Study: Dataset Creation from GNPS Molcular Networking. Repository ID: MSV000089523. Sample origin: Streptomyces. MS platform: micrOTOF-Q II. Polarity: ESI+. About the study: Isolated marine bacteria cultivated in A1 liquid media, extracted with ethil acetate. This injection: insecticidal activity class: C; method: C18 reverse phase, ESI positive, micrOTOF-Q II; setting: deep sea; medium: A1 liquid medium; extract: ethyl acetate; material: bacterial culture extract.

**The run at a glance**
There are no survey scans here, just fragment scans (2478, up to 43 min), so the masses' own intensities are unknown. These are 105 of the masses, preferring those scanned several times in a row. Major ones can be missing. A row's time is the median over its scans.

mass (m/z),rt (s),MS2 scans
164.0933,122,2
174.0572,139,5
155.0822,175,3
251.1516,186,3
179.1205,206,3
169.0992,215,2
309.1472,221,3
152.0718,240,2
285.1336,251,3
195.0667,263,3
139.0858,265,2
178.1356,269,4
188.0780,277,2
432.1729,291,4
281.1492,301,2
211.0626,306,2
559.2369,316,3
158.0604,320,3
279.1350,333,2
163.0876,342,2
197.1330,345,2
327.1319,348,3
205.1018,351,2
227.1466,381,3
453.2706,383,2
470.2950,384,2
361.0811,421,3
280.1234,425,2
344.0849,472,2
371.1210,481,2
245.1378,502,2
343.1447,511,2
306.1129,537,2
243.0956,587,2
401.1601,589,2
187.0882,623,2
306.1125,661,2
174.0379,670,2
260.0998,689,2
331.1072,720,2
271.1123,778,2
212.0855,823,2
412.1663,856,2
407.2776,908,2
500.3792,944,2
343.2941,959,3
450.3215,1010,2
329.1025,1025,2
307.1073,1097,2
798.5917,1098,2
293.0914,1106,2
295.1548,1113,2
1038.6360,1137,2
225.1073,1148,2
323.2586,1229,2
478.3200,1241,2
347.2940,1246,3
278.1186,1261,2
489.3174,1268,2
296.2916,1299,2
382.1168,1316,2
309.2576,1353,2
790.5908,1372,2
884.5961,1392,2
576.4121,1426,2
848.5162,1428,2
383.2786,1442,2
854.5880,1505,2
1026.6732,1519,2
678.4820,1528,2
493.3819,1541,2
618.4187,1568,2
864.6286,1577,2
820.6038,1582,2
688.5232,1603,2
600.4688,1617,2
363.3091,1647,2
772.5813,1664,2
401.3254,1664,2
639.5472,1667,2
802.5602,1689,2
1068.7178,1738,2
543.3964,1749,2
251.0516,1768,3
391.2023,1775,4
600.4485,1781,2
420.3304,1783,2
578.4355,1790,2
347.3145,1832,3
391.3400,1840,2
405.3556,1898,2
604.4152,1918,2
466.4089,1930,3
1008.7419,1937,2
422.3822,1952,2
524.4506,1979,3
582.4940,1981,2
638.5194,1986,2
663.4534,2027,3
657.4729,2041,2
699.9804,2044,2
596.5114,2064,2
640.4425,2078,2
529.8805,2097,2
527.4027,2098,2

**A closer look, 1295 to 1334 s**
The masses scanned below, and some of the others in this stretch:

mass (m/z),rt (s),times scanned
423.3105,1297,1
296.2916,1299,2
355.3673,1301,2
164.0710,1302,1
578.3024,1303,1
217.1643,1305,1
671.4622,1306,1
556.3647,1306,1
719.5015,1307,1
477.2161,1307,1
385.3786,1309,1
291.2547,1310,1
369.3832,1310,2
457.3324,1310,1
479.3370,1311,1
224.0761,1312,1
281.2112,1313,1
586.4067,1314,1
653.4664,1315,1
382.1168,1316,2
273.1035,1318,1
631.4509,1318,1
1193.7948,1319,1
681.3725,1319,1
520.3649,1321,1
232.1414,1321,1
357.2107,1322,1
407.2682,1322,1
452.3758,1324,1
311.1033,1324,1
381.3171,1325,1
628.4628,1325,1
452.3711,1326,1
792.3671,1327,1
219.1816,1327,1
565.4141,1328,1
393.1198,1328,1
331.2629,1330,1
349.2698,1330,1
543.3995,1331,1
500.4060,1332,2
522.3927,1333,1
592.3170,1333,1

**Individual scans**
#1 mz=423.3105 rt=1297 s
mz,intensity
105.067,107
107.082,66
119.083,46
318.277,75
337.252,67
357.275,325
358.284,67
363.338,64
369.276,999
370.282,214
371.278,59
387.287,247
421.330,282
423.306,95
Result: Tentatively COC(=O)CCC(C)C1CCC2C3C(O)C(O)C4CC(O)CCC4(C)C3CCC12C or a related isomer (C25H42O5, [M+H]+). Likely class: Steroids and steroid derivatives.
Peak assignments:
- 423.306 = C25H43O5+ (precursor)
- 387.287 = C25H39O3+
- 369.276 = C25H37O2+
- 357.275 = C24H37O2+
- 337.252 = C24H33O+

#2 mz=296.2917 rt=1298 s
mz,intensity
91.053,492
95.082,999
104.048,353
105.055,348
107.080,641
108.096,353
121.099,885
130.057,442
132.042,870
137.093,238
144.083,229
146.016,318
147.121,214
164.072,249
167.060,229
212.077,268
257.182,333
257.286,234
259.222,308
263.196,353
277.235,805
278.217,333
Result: No confident match or formula.

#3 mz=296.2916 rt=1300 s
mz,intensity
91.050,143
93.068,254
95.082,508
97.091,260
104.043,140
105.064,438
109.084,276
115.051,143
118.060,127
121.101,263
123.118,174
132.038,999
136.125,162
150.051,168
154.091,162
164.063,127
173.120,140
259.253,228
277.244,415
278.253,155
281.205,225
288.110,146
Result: Not annotated.

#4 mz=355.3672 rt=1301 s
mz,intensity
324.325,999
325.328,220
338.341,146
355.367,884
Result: Likely formula C22H46N2O ([M+H]+, ion C22H47N2O+).
Peak assignments:
- 355.367 = C22H47N2O+ (precursor)
- 338.341 = C22H44NO+
- 324.325 = C21H42NO+

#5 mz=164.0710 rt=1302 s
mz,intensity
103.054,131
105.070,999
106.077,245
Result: The ion is C9H10NO2+.
Peak assignments:
- 106.077 = C8H10+•
- 105.070 = C8H9+
- 103.054 = C8H7+

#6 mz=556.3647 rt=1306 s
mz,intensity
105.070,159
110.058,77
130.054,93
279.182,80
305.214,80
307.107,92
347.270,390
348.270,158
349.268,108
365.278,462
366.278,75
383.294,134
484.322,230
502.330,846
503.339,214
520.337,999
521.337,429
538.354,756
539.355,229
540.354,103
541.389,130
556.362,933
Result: Neutral losses: H2O to 538.354, 3 H2O to 502.330. Small ions: 105.070 C8H9+.

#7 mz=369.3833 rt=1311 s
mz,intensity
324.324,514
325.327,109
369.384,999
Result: [M+H]+ of C23H48N2O; probably Stearamidopropyl dimethylamine, CCCCCCCCCCCCCCCCCC(=O)NCCCN(C)C or a near isomer.
Peak assignments:
- 369.384 = C23H49N2O+ (precursor)
- 324.324 = C21H42NO+

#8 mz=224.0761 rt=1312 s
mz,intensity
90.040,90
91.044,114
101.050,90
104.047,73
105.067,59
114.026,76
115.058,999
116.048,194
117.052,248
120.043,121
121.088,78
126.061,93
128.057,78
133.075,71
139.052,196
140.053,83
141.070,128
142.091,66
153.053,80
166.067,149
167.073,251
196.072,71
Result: No confident match or formula.

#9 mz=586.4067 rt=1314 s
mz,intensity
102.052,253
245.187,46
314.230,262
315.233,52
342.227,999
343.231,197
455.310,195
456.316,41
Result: Ion formula probably C30H56N3O8+.
Peak assignments:
- 342.227 = C18H32NO5+
- 314.230 = C17H32NO4+

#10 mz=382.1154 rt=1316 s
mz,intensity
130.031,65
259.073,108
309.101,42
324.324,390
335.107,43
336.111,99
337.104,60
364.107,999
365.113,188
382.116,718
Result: Likely formula C23H15N3O3 ([M+H]+, ion C23H16N3O3+).
Peak assignments:
- 382.116 = C23H16N3O3+ (precursor)
- 364.107 = C23H14N3O2+
- 336.111 = C22H14N3O+
- 309.101 = C21H13N2O+
- 259.073 = C18H11O2+

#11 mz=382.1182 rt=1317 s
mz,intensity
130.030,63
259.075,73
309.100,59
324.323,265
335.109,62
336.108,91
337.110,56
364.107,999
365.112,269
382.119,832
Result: Likely formula C23H15N3O3 ([M+H]+, ion C23H16N3O3+).
Peak assignments:
- 382.119 = C23H16N3O3+ (precursor)
- 364.107 = C23H14N3O2+
- 309.100 = C21H13N2O+
- 259.075 = C18H11O2+

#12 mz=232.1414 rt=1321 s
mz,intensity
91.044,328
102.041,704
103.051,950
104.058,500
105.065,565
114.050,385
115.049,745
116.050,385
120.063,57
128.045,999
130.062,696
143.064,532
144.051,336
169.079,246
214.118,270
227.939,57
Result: Small ions: 105.065 C3H9N2O2+.

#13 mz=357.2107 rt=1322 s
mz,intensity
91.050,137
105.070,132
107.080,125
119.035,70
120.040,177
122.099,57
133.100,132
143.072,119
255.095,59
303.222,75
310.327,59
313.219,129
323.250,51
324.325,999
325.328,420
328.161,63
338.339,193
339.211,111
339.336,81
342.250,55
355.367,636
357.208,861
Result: Neutral losses: CO2 to 313.219. Small ions: 105.070 C8H9+.

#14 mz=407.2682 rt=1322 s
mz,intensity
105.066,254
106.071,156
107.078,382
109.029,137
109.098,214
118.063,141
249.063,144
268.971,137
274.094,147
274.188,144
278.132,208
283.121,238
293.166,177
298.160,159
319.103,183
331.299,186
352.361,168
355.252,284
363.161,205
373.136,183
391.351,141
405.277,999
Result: Small ions: 109.029 C6H5O2+.

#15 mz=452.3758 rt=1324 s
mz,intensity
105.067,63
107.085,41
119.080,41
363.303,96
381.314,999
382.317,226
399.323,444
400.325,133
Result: Ion formula probably C27H50NO4+.
Chance of each structure for C27H46O4 [M+NH4]+:
- 4% 7alpha,12alpha,24-trihydroxy-5beta-cholestan-3-one, CC(C)C(O)CCC(C)C1CCC2C3C(O)CC4CC(=O)CCC4(C)C3CC(O)C12C
- 4% 5alpha-Cholest-25-ene-3alpha,7alpha,12alpha,26-tetrol, CC(=CO)CCCC(C)C1CCC2C3C(O)CC4CC(O)CCC4(C)C3CC(O)C12C
- 3% 3alpha,12alpha,25-Trihydroxy-5beta-cholestan-7-one, CC(CCCC(C)(C)O)C1CCC2C3C(=O)CC4CC(O)CCC4(C)C3CC(O)C12C
- 89% not listed
Peak assignments:
- 399.323 = C27H43O2+
- 381.314 = C27H41O+
- 363.303 = C27H39+
- 107.085 = C8H11+

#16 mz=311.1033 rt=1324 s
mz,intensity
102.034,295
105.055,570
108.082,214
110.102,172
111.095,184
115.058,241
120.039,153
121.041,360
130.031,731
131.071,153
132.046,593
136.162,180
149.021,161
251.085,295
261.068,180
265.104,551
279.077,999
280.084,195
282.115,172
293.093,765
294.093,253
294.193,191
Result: Neutral losses: H2O to 293.093, CH4O to 279.077. Small ions: 102.034 C7H4N+.

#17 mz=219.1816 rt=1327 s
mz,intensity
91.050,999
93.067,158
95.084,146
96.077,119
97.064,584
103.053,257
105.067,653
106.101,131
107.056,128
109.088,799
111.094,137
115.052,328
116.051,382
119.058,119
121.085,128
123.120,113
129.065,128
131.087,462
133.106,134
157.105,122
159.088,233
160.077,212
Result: No annotation.

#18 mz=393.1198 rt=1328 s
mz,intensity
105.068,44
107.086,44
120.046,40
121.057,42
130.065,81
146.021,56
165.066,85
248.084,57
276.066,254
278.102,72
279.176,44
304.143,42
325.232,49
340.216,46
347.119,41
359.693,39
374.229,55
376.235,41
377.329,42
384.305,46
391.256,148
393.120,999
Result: Small ions: 130.065 C9H8N+, 107.086 C8H11+. Often a marker: 130.065 (indole methylene); isomers are possible.

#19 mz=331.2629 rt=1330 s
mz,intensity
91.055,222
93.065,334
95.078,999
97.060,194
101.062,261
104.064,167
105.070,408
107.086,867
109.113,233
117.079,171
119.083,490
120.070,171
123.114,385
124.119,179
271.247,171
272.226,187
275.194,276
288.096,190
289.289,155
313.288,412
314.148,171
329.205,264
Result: Small ions: 107.086 C8H11+, 105.070 C8H9+, 91.055 C7H7+. Often a marker: 91.055 (benzyl or tropylium); isomers are possible.

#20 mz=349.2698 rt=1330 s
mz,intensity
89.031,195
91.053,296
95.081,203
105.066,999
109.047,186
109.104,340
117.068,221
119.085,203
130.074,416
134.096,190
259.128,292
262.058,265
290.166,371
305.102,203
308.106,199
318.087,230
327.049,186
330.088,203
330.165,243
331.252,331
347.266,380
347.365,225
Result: Small ions: 134.096 C9H12N+, 119.085 C9H11+, 91.053 C7H7+. Often a marker: 91.053 (benzyl or tropylium); isomers are possible.

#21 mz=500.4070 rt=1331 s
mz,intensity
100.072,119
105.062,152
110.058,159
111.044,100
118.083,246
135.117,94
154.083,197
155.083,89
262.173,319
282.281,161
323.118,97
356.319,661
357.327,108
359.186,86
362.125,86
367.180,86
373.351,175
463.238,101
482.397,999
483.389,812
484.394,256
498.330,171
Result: Neutral losses: H2O to 482.397. Small ions: 111.044 C6H7O2+.

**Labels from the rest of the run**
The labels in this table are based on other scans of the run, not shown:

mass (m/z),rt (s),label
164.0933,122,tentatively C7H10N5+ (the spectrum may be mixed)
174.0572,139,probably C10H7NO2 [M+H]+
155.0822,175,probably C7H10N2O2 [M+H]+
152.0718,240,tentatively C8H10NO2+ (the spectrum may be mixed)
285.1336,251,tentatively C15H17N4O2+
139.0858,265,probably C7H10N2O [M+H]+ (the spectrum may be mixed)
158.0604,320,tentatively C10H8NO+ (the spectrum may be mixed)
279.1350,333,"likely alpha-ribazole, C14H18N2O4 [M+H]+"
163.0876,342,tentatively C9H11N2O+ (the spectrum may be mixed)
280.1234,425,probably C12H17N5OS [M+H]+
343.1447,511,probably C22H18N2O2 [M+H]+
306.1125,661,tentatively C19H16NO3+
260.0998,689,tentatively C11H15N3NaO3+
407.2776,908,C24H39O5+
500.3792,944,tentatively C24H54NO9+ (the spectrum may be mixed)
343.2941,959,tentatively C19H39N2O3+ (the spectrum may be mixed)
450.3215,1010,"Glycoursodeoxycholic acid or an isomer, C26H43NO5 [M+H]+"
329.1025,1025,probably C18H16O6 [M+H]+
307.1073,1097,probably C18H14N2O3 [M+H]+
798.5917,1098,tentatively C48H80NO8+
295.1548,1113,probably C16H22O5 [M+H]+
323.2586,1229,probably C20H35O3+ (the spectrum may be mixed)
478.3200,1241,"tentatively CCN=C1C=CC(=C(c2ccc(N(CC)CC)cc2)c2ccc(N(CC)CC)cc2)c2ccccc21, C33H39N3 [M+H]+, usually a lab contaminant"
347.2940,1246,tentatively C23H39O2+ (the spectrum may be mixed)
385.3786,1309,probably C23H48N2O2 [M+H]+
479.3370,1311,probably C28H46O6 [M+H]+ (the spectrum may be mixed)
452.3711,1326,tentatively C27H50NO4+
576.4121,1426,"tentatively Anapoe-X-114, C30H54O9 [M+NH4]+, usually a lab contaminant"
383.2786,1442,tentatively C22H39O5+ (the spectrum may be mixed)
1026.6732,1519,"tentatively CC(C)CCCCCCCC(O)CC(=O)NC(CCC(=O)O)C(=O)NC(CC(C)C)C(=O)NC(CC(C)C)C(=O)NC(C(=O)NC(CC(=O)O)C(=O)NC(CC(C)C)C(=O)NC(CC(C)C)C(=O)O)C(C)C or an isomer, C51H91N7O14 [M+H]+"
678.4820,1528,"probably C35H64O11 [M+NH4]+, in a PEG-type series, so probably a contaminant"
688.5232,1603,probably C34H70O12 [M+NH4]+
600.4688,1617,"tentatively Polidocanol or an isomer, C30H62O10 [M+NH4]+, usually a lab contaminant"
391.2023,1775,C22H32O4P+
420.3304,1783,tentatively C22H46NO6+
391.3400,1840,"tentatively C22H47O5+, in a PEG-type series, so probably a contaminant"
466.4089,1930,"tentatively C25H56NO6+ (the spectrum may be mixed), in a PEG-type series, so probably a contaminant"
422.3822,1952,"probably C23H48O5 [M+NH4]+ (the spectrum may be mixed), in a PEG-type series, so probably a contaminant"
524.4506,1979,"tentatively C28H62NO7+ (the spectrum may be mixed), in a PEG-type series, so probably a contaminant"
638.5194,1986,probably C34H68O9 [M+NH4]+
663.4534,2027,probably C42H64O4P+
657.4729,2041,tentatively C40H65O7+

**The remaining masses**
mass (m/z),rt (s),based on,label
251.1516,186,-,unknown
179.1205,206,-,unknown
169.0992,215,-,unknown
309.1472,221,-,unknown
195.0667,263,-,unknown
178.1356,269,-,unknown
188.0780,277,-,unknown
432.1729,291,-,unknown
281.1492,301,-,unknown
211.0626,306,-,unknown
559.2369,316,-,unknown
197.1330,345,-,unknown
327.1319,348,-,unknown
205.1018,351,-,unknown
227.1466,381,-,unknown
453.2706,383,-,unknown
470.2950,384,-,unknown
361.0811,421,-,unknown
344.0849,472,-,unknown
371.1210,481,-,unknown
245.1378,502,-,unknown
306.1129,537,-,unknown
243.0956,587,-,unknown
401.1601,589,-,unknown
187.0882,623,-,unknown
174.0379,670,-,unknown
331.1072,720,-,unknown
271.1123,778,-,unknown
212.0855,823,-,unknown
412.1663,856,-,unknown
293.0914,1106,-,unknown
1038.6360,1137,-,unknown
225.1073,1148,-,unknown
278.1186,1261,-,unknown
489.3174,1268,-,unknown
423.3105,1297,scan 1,"tentatively COC(=O)CCC(C)C1CCC2C3C(O)C(O)C4CC(O)CCC4(C)C3CCC12C or an isomer, C25H42O5 [M+H]+"
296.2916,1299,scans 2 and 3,unknown
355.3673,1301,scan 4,probably C22H46N2O [M+H]+
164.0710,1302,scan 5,C9H10NO2+
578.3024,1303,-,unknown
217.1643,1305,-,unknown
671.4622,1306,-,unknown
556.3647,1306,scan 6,unknown
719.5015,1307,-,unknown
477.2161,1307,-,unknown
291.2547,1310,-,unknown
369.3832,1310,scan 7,"likely Stearamidopropyl dimethylamine or an isomer, C23H48N2O [M+H]+, usually a lab contaminant"
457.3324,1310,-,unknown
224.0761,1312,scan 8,unknown
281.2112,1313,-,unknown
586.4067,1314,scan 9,tentatively C30H56N3O8+
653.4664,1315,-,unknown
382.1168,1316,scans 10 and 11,probably C23H15N3O3 [M+H]+
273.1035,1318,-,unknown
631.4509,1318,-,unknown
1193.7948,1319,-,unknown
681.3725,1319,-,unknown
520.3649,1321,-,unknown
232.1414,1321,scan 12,unknown
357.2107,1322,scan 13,unknown
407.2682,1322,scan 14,unknown
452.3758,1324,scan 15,tentatively C27H50NO4+
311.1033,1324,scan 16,unknown
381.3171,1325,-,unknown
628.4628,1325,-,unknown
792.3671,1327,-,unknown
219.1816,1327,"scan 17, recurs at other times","unknown (perhaps background, or a peak's tail)"
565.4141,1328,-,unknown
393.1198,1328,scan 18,unknown
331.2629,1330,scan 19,unknown
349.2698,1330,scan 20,unknown
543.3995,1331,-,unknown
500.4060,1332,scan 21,unknown
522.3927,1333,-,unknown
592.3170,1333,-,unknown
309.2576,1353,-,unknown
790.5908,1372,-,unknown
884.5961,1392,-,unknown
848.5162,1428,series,"likely an ethoxylated polymer, one of a series 44.026 Da apart in neutral mass"
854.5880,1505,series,"likely an ethoxylated polymer, one of a series 44.026 Da apart in neutral mass"
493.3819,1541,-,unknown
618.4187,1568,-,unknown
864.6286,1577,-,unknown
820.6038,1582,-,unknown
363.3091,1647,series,"likely an ethoxylated polymer, one of a series 44.026 Da apart in neutral mass"
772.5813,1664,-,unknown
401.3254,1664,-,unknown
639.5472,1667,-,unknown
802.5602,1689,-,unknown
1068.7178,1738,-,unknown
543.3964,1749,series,"likely an ethoxylated polymer, one of a series 44.026 Da apart in neutral mass"
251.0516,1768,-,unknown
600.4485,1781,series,"likely an ethoxylated polymer, one of a series 44.026 Da apart in neutral mass"
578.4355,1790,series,"likely an ethoxylated polymer, one of a series 44.026 Da apart in neutral mass"
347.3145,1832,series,"likely an ethoxylated polymer, one of a series 44.026 Da apart in neutral mass"
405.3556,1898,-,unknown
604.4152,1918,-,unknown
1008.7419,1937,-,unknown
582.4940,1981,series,"likely an ethoxylated polymer, one of a series 44.026 Da apart in neutral mass"
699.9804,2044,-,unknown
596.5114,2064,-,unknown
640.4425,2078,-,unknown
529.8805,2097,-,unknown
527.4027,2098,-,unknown